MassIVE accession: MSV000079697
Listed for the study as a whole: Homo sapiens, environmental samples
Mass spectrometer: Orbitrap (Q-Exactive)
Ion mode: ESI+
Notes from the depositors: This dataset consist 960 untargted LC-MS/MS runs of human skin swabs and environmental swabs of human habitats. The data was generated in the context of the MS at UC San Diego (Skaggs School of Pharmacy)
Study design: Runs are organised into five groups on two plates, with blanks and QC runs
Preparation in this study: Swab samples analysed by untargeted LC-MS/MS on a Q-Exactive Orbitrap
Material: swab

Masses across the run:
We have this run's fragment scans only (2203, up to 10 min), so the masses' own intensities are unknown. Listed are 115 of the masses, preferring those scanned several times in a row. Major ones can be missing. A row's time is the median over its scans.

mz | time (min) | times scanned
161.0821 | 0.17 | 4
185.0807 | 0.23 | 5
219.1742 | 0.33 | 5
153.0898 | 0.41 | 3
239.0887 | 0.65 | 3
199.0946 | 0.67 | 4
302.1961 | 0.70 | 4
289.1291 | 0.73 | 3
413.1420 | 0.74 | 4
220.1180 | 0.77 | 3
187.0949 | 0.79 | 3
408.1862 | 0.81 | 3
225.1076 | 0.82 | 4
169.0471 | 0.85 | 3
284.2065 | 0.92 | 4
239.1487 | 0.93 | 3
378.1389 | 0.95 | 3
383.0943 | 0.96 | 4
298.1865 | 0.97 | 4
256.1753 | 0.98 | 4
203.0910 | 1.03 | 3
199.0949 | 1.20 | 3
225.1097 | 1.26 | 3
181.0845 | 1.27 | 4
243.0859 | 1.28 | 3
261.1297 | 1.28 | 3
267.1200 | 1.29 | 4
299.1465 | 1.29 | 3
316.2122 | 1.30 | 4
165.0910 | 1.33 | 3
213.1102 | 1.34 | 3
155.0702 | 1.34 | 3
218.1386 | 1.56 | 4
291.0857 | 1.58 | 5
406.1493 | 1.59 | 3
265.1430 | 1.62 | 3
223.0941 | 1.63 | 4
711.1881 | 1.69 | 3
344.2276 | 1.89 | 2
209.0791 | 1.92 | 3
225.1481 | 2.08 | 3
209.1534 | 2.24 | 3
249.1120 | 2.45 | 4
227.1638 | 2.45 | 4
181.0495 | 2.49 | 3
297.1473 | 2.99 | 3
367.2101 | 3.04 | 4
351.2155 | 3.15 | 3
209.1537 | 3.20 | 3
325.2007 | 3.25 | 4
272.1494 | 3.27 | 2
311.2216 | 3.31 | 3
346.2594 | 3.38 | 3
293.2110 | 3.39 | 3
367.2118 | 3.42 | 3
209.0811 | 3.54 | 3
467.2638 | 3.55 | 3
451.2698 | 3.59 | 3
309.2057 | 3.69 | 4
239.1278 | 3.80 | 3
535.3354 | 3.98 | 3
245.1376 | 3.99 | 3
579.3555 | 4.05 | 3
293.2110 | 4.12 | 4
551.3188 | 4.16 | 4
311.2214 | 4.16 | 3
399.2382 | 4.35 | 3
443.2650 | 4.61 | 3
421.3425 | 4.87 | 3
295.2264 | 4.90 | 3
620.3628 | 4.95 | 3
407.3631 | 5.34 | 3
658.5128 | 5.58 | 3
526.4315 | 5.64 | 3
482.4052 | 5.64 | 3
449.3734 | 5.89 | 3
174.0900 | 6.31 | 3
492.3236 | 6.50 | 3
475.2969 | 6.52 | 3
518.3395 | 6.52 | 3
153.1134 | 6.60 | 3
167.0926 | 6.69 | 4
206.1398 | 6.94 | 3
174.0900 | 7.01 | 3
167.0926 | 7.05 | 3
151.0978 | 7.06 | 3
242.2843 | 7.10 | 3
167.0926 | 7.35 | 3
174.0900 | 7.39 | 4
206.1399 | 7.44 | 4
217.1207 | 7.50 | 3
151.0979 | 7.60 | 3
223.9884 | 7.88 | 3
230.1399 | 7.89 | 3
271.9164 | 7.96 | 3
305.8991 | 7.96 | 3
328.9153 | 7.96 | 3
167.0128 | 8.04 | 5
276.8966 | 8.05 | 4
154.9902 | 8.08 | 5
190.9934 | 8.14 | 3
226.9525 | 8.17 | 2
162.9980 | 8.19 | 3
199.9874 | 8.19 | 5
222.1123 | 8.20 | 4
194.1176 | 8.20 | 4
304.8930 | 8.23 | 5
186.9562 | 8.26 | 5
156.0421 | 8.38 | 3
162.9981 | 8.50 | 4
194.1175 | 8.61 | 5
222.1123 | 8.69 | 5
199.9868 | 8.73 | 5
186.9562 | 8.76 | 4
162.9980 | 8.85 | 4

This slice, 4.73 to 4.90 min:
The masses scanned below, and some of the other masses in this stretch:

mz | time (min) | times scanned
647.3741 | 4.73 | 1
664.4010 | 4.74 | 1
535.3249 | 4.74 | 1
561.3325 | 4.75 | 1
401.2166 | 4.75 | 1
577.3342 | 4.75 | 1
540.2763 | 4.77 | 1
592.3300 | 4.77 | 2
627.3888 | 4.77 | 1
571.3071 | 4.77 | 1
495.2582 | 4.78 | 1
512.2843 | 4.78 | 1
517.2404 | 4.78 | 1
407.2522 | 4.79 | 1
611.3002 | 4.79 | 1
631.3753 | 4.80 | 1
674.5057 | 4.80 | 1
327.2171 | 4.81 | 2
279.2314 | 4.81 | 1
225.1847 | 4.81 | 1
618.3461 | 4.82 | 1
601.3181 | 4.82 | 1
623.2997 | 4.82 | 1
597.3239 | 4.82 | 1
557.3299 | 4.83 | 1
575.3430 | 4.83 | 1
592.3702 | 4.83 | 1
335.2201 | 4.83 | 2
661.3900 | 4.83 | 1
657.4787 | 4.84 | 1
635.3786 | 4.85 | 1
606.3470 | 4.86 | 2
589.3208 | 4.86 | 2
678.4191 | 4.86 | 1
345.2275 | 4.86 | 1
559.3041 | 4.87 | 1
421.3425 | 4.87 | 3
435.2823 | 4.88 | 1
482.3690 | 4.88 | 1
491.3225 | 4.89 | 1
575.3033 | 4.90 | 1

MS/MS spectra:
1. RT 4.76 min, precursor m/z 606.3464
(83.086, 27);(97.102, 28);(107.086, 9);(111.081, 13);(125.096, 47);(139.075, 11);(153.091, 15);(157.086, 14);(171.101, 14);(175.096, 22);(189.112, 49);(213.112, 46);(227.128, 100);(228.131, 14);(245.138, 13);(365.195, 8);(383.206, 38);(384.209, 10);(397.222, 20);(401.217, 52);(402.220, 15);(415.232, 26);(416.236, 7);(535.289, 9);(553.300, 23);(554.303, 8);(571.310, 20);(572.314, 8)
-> Tentative composition C29H52NO12+.
Assigned peaks: 571.310 C29H47O11+ | 553.300 C29H45O10+ | 535.289 C29H43O9+ | 415.232 C21H35O8+ | 401.217 C20H33O8+ | 397.222 C21H33O7+ | 383.206 C20H31O7+ | 245.138 C12H21O5+ | 227.128 C12H19O4+ | 213.112 C11H17O4+ | 189.112 C9H17O4+ | 175.096 C8H15O4+ | 171.101 C9H15O3+ | 157.086 C8H13O3+ | 153.091 C9H13O2+ | 139.075 C8H11O2+ | 111.081 C7H11O+ | 107.086 C8H11+ | 97.102 C7H13+ | 83.086 C6H11+

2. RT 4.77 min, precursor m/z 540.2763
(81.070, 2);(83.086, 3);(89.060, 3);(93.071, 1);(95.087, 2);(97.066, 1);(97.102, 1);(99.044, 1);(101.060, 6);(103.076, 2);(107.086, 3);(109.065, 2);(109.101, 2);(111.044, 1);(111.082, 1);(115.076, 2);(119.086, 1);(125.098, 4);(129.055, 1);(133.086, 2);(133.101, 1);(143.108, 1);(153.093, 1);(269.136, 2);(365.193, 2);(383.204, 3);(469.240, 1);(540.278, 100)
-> Low-mass fragments fit 129.055 C6H9O3+, 119.086 C9H11+, 115.076 C6H11O2+, 111.044 C6H7O2+, 109.101 C8H13+, 109.065 C7H9O+, 107.086 C8H11+, 103.076 C5H11O2+, 101.060 C5H9O2+, 99.044 C5H7O2+, 97.102 C7H13+, 89.060 C4H9O2+, 83.086 C6H11+, 81.070 C6H9+.

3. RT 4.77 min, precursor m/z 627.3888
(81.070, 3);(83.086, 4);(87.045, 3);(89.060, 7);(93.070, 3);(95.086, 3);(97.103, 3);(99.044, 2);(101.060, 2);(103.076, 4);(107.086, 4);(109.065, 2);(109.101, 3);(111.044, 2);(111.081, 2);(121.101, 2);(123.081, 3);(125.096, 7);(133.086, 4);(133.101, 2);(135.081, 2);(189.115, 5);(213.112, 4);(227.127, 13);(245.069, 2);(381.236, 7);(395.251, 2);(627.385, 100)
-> Tentative composition C35H56NaO8+. A better scan would help confirm this. Estimated probability 0.73.
Assigned peaks: 627.385 C35H56NaO8+ precursor | 227.127 C12H19O4+ | 213.112 C11H17O4+ | 135.081 C9H11O+ | 123.081 C8H11O+ | 121.101 C9H13+ | 111.081 C7H11O+ | 111.044 C6H7O2+ | 109.101 C8H13+ | 109.065 C7H9O+ | 107.086 C8H11+ | 103.076 C5H11O2+ | 101.060 C5H9O2+ | 99.044 C5H7O2+ | 95.086 C7H11+ | 93.070 C7H9+ | 87.045 C4H7O2+ | 83.086 C6H11+ | 81.070 C6H9+

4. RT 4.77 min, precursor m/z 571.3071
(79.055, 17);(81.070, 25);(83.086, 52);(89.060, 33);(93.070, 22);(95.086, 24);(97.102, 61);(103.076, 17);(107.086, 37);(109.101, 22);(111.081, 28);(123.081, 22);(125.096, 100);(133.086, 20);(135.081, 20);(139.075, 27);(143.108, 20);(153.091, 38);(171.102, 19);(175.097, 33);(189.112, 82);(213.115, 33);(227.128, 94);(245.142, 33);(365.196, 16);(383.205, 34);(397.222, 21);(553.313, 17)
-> Formula candidates: C24H47N2O13+ 0.23. Low-mass fragments fit 171.102 C9H15O3+, 135.081 C9H11O+, 123.081 C8H11O+, 111.081 C7H11O+, 109.101 C8H13+, 107.086 C8H11+, 103.076 C5H11O2+, 97.102 C7H13+, 95.086 C7H11+, 93.070 C7H9+, 89.060 C4H9O2+, 83.086 C6H11+, 81.070 C6H9+, 79.055 C6H7+.

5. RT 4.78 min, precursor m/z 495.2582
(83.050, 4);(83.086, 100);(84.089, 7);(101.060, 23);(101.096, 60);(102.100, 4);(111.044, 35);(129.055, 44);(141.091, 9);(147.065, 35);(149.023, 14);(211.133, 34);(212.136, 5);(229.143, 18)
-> Tentative composition C26H39O9+. This ion alone may not settle the call. Estimated probability 0.77.
Assigned peaks: 229.143 C12H21O4+ | 211.133 C12H19O3+ | 149.023 C8H5O3+ | 147.065 C6H11O4+ | 141.091 C8H13O2+ | 129.055 C6H9O3+ | 111.044 C6H7O2+ | 101.096 C6H13O+ | 101.060 C5H9O2+ | 83.086 C6H11+ | 83.050 C5H7O+

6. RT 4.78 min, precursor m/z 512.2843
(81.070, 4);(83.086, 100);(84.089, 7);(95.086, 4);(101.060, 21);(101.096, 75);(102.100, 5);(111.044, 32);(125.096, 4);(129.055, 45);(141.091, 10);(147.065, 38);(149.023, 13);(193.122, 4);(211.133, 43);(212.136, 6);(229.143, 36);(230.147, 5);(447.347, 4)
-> Ion C26H42NO9+, likely [M+NH4]+ of C26H38O9; structure open. Estimated probability 0.79.
Assigned peaks: 229.143 C12H21O4+ | 211.133 C12H19O3+ | 193.122 C12H17O2+ | 149.023 C8H5O3+ | 147.065 C6H11O4+ | 141.091 C8H13O2+ | 129.055 C6H9O3+ | 111.044 C6H7O2+ | 101.096 C6H13O+ | 101.060 C5H9O2+ | 95.086 C7H11+ | 83.086 C6H11+ | 81.070 C6H9+

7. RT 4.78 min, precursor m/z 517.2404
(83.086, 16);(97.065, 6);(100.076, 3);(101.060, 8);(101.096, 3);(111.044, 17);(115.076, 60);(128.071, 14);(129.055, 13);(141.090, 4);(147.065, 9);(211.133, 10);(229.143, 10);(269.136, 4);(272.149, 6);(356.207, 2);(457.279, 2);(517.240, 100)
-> Elutes with scan 6, and together they fit one molecule, C26H38O9, as [M+NH4]+ there and [M+Na]+ here. The ion is then C26H38NaO9+.
Assigned peaks: 517.240 C26H38NaO9+ precursor | 269.136 C12H22NaO5+ | 229.143 C12H21O4+ | 211.133 C12H19O3+ | 147.065 C6H11O4+ | 141.090 C8H13O2+ | 129.055 C6H9O3+ | 115.076 C6H11O2+ | 111.044 C6H7O2+ | 101.096 C6H13O+ | 101.060 C5H9O2+ | 97.065 C6H9O+ | 83.086 C6H11+

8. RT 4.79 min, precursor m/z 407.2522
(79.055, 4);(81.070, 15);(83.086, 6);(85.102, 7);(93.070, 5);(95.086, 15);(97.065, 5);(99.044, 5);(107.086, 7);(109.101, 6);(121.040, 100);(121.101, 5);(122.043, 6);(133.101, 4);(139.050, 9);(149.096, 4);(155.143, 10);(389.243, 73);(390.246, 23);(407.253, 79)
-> Formula candidates: C22H35N2O5+ 0.84. The first would be C22H34N2O5 as [M+H]+. Under C22H35N2O5+: fragments: 389.243 C22H33N2O4+, 155.143 C10H19O+, 149.096 C10H13O+, 139.050 C6H7N2O2+, 121.101 C9H13+, 121.040 C6H5N2O+, 109.101 C8H13+, 107.086 C8H11+, 99.044 C5H7O2+, 97.065 C6H9O+, 95.086 C7H11+, 93.070 C7H9+, 85.102 C6H13+, 83.086 C6H11+, 81.070 C6H9+, 79.055 C6H7+. Losses from the precursor: H2O to 389.243.

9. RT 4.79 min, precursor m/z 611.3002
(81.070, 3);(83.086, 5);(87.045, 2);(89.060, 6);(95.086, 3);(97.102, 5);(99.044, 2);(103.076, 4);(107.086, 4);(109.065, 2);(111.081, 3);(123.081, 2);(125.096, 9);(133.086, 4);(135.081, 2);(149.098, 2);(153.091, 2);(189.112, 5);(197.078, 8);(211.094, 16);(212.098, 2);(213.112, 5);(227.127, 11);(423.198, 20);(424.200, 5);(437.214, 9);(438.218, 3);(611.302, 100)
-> Tentative composition C29H48NaO12+.
Assigned peaks: 611.302 C29H48NaO12+ precursor | 437.214 C21H34NaO8+ | 423.198 C20H32NaO8+ | 227.127 C12H19O4+ | 213.112 C11H17O4+ | 211.094 C9H16NaO4+ | 197.078 C8H14NaO4+ | 189.112 C9H17O4+ | 153.091 C9H13O2+ | 135.081 C9H11O+ | 123.081 C8H11O+ | 111.081 C7H11O+ | 109.065 C7H9O+ | 107.086 C8H11+ | 103.076 C5H11O2+ | 99.044 C5H7O2+ | 97.102 C7H13+ | 95.086 C7H11+ | 89.060 C4H9O2+ | 87.045 C4H7O2+ | 83.086 C6H11+ | 81.070 C6H9+

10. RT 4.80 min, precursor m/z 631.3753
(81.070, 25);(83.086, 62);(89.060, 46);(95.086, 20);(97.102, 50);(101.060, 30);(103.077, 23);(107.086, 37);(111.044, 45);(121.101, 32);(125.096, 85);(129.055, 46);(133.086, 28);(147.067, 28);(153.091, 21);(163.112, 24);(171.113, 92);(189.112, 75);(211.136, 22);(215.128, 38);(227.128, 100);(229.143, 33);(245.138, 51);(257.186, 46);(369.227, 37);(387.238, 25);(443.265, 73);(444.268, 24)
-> Low-mass fragments fit 171.113 C8H15N2O2+, 163.112 C11H15O+, 129.055 C6H9O3+, 121.101 C9H13+, 111.044 C6H7O2+, 107.086 C8H11+, 101.060 C5H9O2+, 97.102 C7H13+, 95.086 C7H11+, 89.060 C4H9O2+, 83.086 C6H11+, 81.070 C6H9+.

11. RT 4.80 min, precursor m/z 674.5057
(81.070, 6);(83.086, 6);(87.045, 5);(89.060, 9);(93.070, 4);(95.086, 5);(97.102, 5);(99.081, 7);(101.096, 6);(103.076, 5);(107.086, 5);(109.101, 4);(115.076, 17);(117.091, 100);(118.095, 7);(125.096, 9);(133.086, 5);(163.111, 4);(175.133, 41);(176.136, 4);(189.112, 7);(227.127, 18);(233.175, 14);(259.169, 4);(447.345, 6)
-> [M+NH4]+ of C33H68O12; best candidate, uncertain: PPG (11), CC(O)COC(C)COC(C)COC(C)COC(C)COC(C)COC(C)COC(C)COC(C)COC(C)COC(C)CO. Estimated probability 0.66. Likely class: Organooxygen compounds.
Ranked candidates for C33H68O12 [M+NH4]+: PPG (11), CC(O)COC(C)COC(C)COC(C)COC(C)COC(C)COC(C)COC(C)COC(C)COC(C)COC(C)CO 0.66 | other 0.34
Assigned peaks: 259.169 C17H23O2+ | 233.175 C12H25O4+ | 227.127 C12H19O4+ | 189.112 C9H17O4+ | 175.133 C9H19O3+ | 163.111 C11H15O+ | 117.091 C6H13O2+ | 115.076 C6H11O2+ | 109.101 C8H13+ | 107.086 C8H11+ | 103.076 C5H11O2+ | 101.096 C6H13O+ | 99.081 C6H11O+ | 97.102 C7H13+ | 95.086 C7H11+ | 93.070 C7H9+ | 89.060 C4H9O2+ | 87.045 C4H7O2+ | 83.086 C6H11+ | 81.070 C6H9+

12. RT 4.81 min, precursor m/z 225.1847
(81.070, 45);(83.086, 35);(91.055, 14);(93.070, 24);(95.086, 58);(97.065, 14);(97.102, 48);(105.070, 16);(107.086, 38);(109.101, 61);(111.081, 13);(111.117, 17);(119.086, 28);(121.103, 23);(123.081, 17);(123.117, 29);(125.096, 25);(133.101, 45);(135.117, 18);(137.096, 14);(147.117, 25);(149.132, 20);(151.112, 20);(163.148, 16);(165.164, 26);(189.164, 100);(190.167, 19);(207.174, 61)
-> The ion is C14H25O2+. Estimated probability 1.00.
Assigned peaks: 207.174 C14H23O+ | 189.164 C14H21+ | 165.164 C12H21+ | 163.148 C12H19+ | 151.112 C10H15O+ | 149.132 C11H17+ | 147.117 C11H15+ | 137.096 C9H13O+ | 135.117 C10H15+ | 123.117 C9H15+ | 123.081 C8H11O+ | 119.086 C9H11+ | 111.117 C8H15+ | 111.081 C7H11O+ | 109.101 C8H13+ | 107.086 C8H11+ | 105.070 C8H9+ | 97.102 C7H13+ | 97.065 C6H9O+ | 95.086 C7H11+ | 93.070 C7H9+ | 91.055 C7H7+ | 83.086 C6H11+ | 81.070 C6H9+

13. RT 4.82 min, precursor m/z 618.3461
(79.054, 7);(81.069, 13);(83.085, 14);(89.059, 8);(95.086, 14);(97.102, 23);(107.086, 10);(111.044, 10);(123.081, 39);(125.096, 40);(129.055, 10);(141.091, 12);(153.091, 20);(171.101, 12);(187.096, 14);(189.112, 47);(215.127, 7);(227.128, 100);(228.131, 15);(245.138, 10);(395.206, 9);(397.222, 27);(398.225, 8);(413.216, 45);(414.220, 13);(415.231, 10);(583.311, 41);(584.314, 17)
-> Tentative composition C30H52NO12+. This ion alone may not settle the call. Estimated probability 0.53.
Assigned peaks: 583.311 C30H47O11+ | 413.216 C21H33O8+ | 397.222 C21H33O7+ | 395.206 C21H31O7+ | 245.138 C12H21O5+ | 227.128 C12H19O4+ | 215.127 C11H19O4+ | 189.112 C9H17O4+ | 187.096 C9H15O4+ | 171.101 C9H15O3+ | 153.091 C9H13O2+ | 141.091 C8H13O2+ | 129.055 C6H9O3+ | 123.081 C8H11O+ | 111.044 C6H7O2+ | 107.086 C8H11+ | 97.102 C7H13+ | 95.086 C7H11+ | 89.059 C4H9O2+ | 83.085 C6H11+ | 81.069 C6H9+ | 79.054 C6H7+

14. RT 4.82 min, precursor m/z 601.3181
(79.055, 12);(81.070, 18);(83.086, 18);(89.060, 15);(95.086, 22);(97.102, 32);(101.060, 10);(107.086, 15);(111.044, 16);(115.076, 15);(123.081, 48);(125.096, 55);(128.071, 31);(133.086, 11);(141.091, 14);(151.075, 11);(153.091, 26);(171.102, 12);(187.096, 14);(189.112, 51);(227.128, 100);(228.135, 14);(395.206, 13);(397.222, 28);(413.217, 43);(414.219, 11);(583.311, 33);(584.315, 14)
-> Ion C30H49O12+, likely [M+H]+ of C30H48O12; structure open. Estimated probability 0.91.
Assigned peaks: 583.311 C30H47O11+ | 413.217 C21H33O8+ | 397.222 C21H33O7+ | 395.206 C21H31O7+ | 227.128 C12H19O4+ | 189.112 C9H17O4+ | 187.096 C9H15O4+ | 171.102 C9H15O3+ | 153.091 C9H13O2+ | 151.075 C9H11O2+ | 141.091 C8H13O2+ | 123.081 C8H11O+ | 115.076 C6H11O2+ | 111.044 C6H7O2+ | 107.086 C8H11+ | 101.060 C5H9O2+ | 97.102 C7H13+ | 95.086 C7H11+ | 89.060 C4H9O2+ | 83.086 C6H11+ | 81.070 C6H9+ | 79.055 C6H7+

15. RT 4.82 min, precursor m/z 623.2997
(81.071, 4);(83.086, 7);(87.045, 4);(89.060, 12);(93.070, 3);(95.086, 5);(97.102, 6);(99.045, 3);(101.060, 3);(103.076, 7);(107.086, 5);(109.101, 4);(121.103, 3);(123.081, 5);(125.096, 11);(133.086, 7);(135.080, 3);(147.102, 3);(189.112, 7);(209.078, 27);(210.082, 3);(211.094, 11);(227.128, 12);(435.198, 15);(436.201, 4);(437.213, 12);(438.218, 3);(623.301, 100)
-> Elutes with scan 14, and the two masses fit one molecule, C30H48O12, as [M+H]+ there and [M+Na]+ here. So this ion is probably C30H48NaO12+.
Assigned peaks: 623.301 C30H48NaO12+ precursor | 437.213 C21H34NaO8+ | 435.198 C21H32NaO8+ | 227.128 C12H19O4+ | 211.094 C9H16NaO4+ | 209.078 C9H14NaO4+ | 189.112 C9H17O4+ | 147.102 C7H15O3+ | 135.080 C9H11O+ | 123.081 C8H11O+ | 109.101 C8H13+ | 107.086 C8H11+ | 103.076 C5H11O2+ | 101.060 C5H9O2+ | 99.045 C5H7O2+ | 97.102 C7H13+ | 95.086 C7H11+ | 93.070 C7H9+ | 89.060 C4H9O2+ | 87.045 C4H7O2+ | 83.086 C6H11+

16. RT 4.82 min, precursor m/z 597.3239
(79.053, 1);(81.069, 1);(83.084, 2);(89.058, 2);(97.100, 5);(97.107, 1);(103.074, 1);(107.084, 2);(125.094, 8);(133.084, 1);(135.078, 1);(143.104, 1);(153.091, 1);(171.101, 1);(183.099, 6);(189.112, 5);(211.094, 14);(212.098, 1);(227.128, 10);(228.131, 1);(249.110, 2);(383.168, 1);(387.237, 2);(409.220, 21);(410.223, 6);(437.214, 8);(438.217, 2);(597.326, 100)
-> Tentative composition C29H50NaO11+.
Assigned peaks: 597.326 C29H50NaO11+ precursor | 437.214 C21H34NaO8+ | 409.220 C20H34NaO7+ | 383.168 C17H28NaO8+ | 249.110 C12H18NaO4+ | 227.128 C12H19O4+ | 211.094 C9H16NaO4+ | 189.112 C9H17O4+ | 183.099 C8H16NaO3+ | 171.101 C9H15O3+ | 153.091 C9H13O2+ | 135.078 C7H12NaO+

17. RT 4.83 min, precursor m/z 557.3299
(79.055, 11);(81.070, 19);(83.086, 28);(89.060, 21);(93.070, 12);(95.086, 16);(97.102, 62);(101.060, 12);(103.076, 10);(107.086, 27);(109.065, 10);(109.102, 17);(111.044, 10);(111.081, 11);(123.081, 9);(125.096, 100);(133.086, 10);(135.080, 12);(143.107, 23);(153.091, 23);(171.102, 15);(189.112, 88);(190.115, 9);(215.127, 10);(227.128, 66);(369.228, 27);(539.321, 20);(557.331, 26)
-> Tentative composition C29H49O10+. This ion alone may not settle the call. Estimated probability 0.85.
Assigned peaks: 557.331 C29H49O10+ precursor | 539.321 C29H47O9+ | 369.228 C20H33O6+ | 227.128 C12H19O4+ | 189.112 C9H17O4+ | 171.102 C9H15O3+ | 153.091 C9H13O2+ | 143.107 C8H15O2+ | 135.080 C9H11O+ | 123.081 C8H11O+ | 111.081 C7H11O+ | 111.044 C6H7O2+ | 109.102 C8H13+ | 109.065 C7H9O+ | 107.086 C8H11+ | 103.076 C5H11O2+ | 101.060 C5H9O2+ | 97.102 C7H13+ | 95.086 C7H11+ | 93.070 C7H9+ | 89.060 C4H9O2+ | 83.086 C6H11+ | 81.070 C6H9+ | 79.055 C6H7+

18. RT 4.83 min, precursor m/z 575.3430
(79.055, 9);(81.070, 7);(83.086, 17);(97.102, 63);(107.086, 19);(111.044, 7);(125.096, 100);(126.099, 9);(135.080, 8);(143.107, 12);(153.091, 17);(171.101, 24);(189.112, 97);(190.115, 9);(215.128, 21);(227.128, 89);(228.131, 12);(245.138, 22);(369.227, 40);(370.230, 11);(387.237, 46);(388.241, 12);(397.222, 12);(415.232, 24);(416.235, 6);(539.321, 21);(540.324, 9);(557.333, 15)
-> Tentative composition C29H51O11+.
Assigned peaks: 557.333 C29H49O10+ | 539.321 C29H47O9+ | 415.232 C21H35O8+ | 397.222 C21H33O7+ | 387.237 C20H35O7+ | 369.227 C20H33O6+ | 245.138 C12H21O5+ | 227.128 C12H19O4+ | 215.128 C11H19O4+ | 189.112 C9H17O4+ | 171.101 C9H15O3+ | 153.091 C9H13O2+ | 143.107 C8H15O2+ | 135.080 C9H11O+ | 111.044 C6H7O2+ | 107.086 C8H11+ | 97.102 C7H13+ | 83.086 C6H11+ | 81.070 C6H9+ | 79.055 C6H7+

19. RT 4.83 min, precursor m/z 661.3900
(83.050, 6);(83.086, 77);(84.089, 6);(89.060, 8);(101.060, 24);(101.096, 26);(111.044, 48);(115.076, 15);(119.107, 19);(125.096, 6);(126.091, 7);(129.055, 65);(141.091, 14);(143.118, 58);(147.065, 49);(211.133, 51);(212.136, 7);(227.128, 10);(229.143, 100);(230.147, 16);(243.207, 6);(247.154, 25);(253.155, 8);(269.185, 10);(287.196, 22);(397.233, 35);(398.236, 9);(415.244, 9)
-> Formula candidates: C32H57N2O12+ 0.21. Low-mass fragments fit 143.118 C7H15N2O+, 141.091 C8H13O2+, 129.055 C6H9O3+, 126.091 C7H12NO+, 119.107 C6H15O2+, 115.076 C6H11O2+, 111.044 C6H7O2+, 101.096 C6H13O+, 101.060 C5H9O2+, 89.060 C4H9O2+, 83.086 C6H11+, 83.050 C5H7O+.

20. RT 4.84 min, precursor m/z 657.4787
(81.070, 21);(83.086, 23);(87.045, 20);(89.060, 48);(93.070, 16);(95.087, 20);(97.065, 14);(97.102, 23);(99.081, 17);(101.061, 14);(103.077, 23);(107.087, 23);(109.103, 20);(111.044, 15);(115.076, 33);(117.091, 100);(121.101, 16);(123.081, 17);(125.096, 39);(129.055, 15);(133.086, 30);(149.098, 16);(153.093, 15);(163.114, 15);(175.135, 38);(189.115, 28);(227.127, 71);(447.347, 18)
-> Comes out with scan 11, and the two masses fit one molecule, C33H68O12, as [M+NH4]+ there and [M+H]+ here. [M+H]+ of C33H68O12, probably PPG (11), CC(O)COC(C)COC(C)COC(C)COC(C)COC(C)COC(C)COC(C)COC(C)COC(C)COC(C)CO. A better scan would help confirm this. Estimated probability 0.81.
Ranked candidates for C33H68O12 [M+H]+: PPG (11), CC(O)COC(C)COC(C)COC(C)COC(C)COC(C)COC(C)COC(C)COC(C)COC(C)COC(C)CO 0.81 | other 0.19
Assigned peaks: 227.127 C12H19O4+ | 129.055 C6H9O3+ | 123.081 C8H11O+ | 121.101 C9H13+ | 117.091 C6H13O2+ | 115.076 C6H11O2+ | 111.044 C6H7O2+ | 99.081 C6H11O+ | 97.102 C7H13+ | 97.065 C6H9O+ | 93.070 C7H9+ | 89.060 C4H9O2+ from *COC(C)CO | 87.045 C4H7O2+ | 83.086 C6H11+ | 81.070 C6H9+

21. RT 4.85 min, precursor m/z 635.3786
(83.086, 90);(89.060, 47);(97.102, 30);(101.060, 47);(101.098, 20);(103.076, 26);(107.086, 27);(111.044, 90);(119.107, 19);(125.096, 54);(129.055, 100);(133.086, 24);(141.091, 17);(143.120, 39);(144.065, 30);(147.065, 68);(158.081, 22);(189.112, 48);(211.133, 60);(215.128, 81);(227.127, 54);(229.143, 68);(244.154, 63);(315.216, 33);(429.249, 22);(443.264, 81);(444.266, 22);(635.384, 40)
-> Tentative composition C35H55O10+. Estimated probability 0.53.
Assigned peaks: 635.384 C35H55O10+ precursor | 443.264 C23H39O8+ | 429.249 C22H37O8+ | 315.216 C17H31O5+ | 229.143 C12H21O4+ | 227.127 C12H19O4+ | 215.128 C11H19O4+ | 211.133 C12H19O3+ | 189.112 C9H17O4+ | 147.065 C6H11O4+ | 141.091 C8H13O2+ | 129.055 C6H9O3+ | 119.107 C6H15O2+ | 111.044 C6H7O2+ | 107.086 C8H11+ | 103.076 C5H11O2+ | 101.060 C5H9O2+ | 97.102 C7H13+ | 83.086 C6H11+

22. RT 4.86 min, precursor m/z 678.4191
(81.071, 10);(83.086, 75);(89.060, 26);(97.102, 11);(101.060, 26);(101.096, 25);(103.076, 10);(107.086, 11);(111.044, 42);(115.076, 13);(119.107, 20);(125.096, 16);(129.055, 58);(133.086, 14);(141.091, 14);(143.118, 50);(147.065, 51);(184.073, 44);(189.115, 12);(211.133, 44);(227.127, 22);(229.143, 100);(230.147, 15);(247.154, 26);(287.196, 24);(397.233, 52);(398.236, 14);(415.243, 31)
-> Low-mass fragments fit 143.118 C7H15N2O+, 141.091 C8H13O2+, 129.055 C6H9O3+, 119.107 C6H15O2+, 115.076 C6H11O2+, 111.044 C6H7O2+, 107.086 C8H11+, 103.076 C5H11O2+, 101.096 C6H13O+, 101.060 C5H9O2+, 97.102 C7H13+, 89.060 C4H9O2+, 83.086 C6H11+.

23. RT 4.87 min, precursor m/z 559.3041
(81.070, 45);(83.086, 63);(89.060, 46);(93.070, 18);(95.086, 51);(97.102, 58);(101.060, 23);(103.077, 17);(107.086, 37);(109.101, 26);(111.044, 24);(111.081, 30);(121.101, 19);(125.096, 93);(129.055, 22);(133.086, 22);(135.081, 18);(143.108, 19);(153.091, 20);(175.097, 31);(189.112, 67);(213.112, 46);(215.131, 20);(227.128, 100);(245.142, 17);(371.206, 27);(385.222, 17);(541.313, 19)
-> Low-mass fragments fit 135.081 C9H11O+, 129.055 C6H9O3+, 121.101 C9H13+, 111.081 C7H11O+, 111.044 C6H7O2+, 109.101 C8H13+, 107.086 C8H11+, 101.060 C5H9O2+, 97.102 C7H13+, 95.086 C7H11+, 93.070 C7H9+, 89.060 C4H9O2+, 83.086 C6H11+, 81.070 C6H9+.

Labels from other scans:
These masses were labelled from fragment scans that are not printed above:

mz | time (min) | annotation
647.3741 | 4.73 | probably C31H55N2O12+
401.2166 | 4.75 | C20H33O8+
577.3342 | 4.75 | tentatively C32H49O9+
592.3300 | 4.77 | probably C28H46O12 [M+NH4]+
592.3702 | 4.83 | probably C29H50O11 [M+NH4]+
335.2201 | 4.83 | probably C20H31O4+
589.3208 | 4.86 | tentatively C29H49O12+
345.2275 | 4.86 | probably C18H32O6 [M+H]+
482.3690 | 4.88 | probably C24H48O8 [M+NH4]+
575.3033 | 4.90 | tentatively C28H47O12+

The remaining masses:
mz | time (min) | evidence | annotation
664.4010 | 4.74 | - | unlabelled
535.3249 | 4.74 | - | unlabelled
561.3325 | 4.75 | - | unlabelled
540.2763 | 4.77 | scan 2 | unlabelled
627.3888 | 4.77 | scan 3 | tentatively C35H56NaO8+
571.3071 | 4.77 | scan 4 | unlabelled
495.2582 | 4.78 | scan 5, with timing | probably [M+H]+ of the molecule that gives 512.2843 (C26H38O9)
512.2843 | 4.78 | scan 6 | probably C26H38O9 [M+NH4]+
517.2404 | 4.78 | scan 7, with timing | probably [M+Na]+ of the molecule that gives 512.2843 (C26H38O9)
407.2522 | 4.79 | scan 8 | unlabelled
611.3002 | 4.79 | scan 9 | tentatively C29H48NaO12+
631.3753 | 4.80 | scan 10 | unlabelled
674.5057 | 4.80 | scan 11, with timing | probably [M+NH4]+ of the molecule that gives 657.4787 (likely PPG (11)), usually a lab contaminant
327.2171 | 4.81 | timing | probably [M+H-H2O]+ of the molecule that gives 345.2275 (C18H32O6)
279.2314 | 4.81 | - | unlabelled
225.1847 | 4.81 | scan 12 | C14H25O2+
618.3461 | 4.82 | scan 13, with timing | probably [M+NH4]+ of the molecule that gives 601.3181 (C30H48O12)
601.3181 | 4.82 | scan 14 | probably C30H48O12 [M+H]+
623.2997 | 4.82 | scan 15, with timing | probably [M+Na]+ of the molecule that gives 601.3181 (C30H48O12)
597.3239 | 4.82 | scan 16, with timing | probably [M+Na]+ of the molecule that gives 592.3702 (C29H50O11)
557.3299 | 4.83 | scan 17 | tentatively C29H49O10+
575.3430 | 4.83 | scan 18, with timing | probably [M+H]+ of the molecule that gives 592.3702 (C29H50O11)
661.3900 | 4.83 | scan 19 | unlabelled
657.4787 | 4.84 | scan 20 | likely PPG (11), C33H68O12 [M+H]+, usually a lab contaminant
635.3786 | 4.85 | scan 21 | tentatively C35H55O10+
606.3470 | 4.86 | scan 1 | tentatively C29H52NO12+
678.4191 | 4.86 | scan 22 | unlabelled
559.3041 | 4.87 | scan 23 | unlabelled
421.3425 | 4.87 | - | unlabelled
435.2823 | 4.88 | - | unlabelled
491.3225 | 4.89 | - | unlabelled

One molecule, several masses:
- At 4.78 min, 3 masses probably come from one molecule, C26H38O9: 512.2843 [M+NH4]+, 495.2582 [M+H]+ and 517.2404 [M+Na]+.
- At 4.82 min, 3 masses probably come from one molecule, C30H48O12: 601.3181 [M+H]+, 623.2997 [M+Na]+ and 618.3461 [M+NH4]+.
- At 4.83 min, 3 masses probably come from one molecule, C29H50O11: 592.3702 [M+NH4]+, 575.3430 [M+H]+ and 597.3239 [M+Na]+.
- At 4.84 min, 2 masses probably come from one molecule, likely PPG (11) (C33H68O12), usually a lab contaminant: 657.4787 [M+H]+ and 674.5057 [M+NH4]+.
- At 4.86 min, 2 masses probably come from one molecule, C18H32O6: 345.2275 [M+H]+ and 327.2171 [M+H-H2O]+.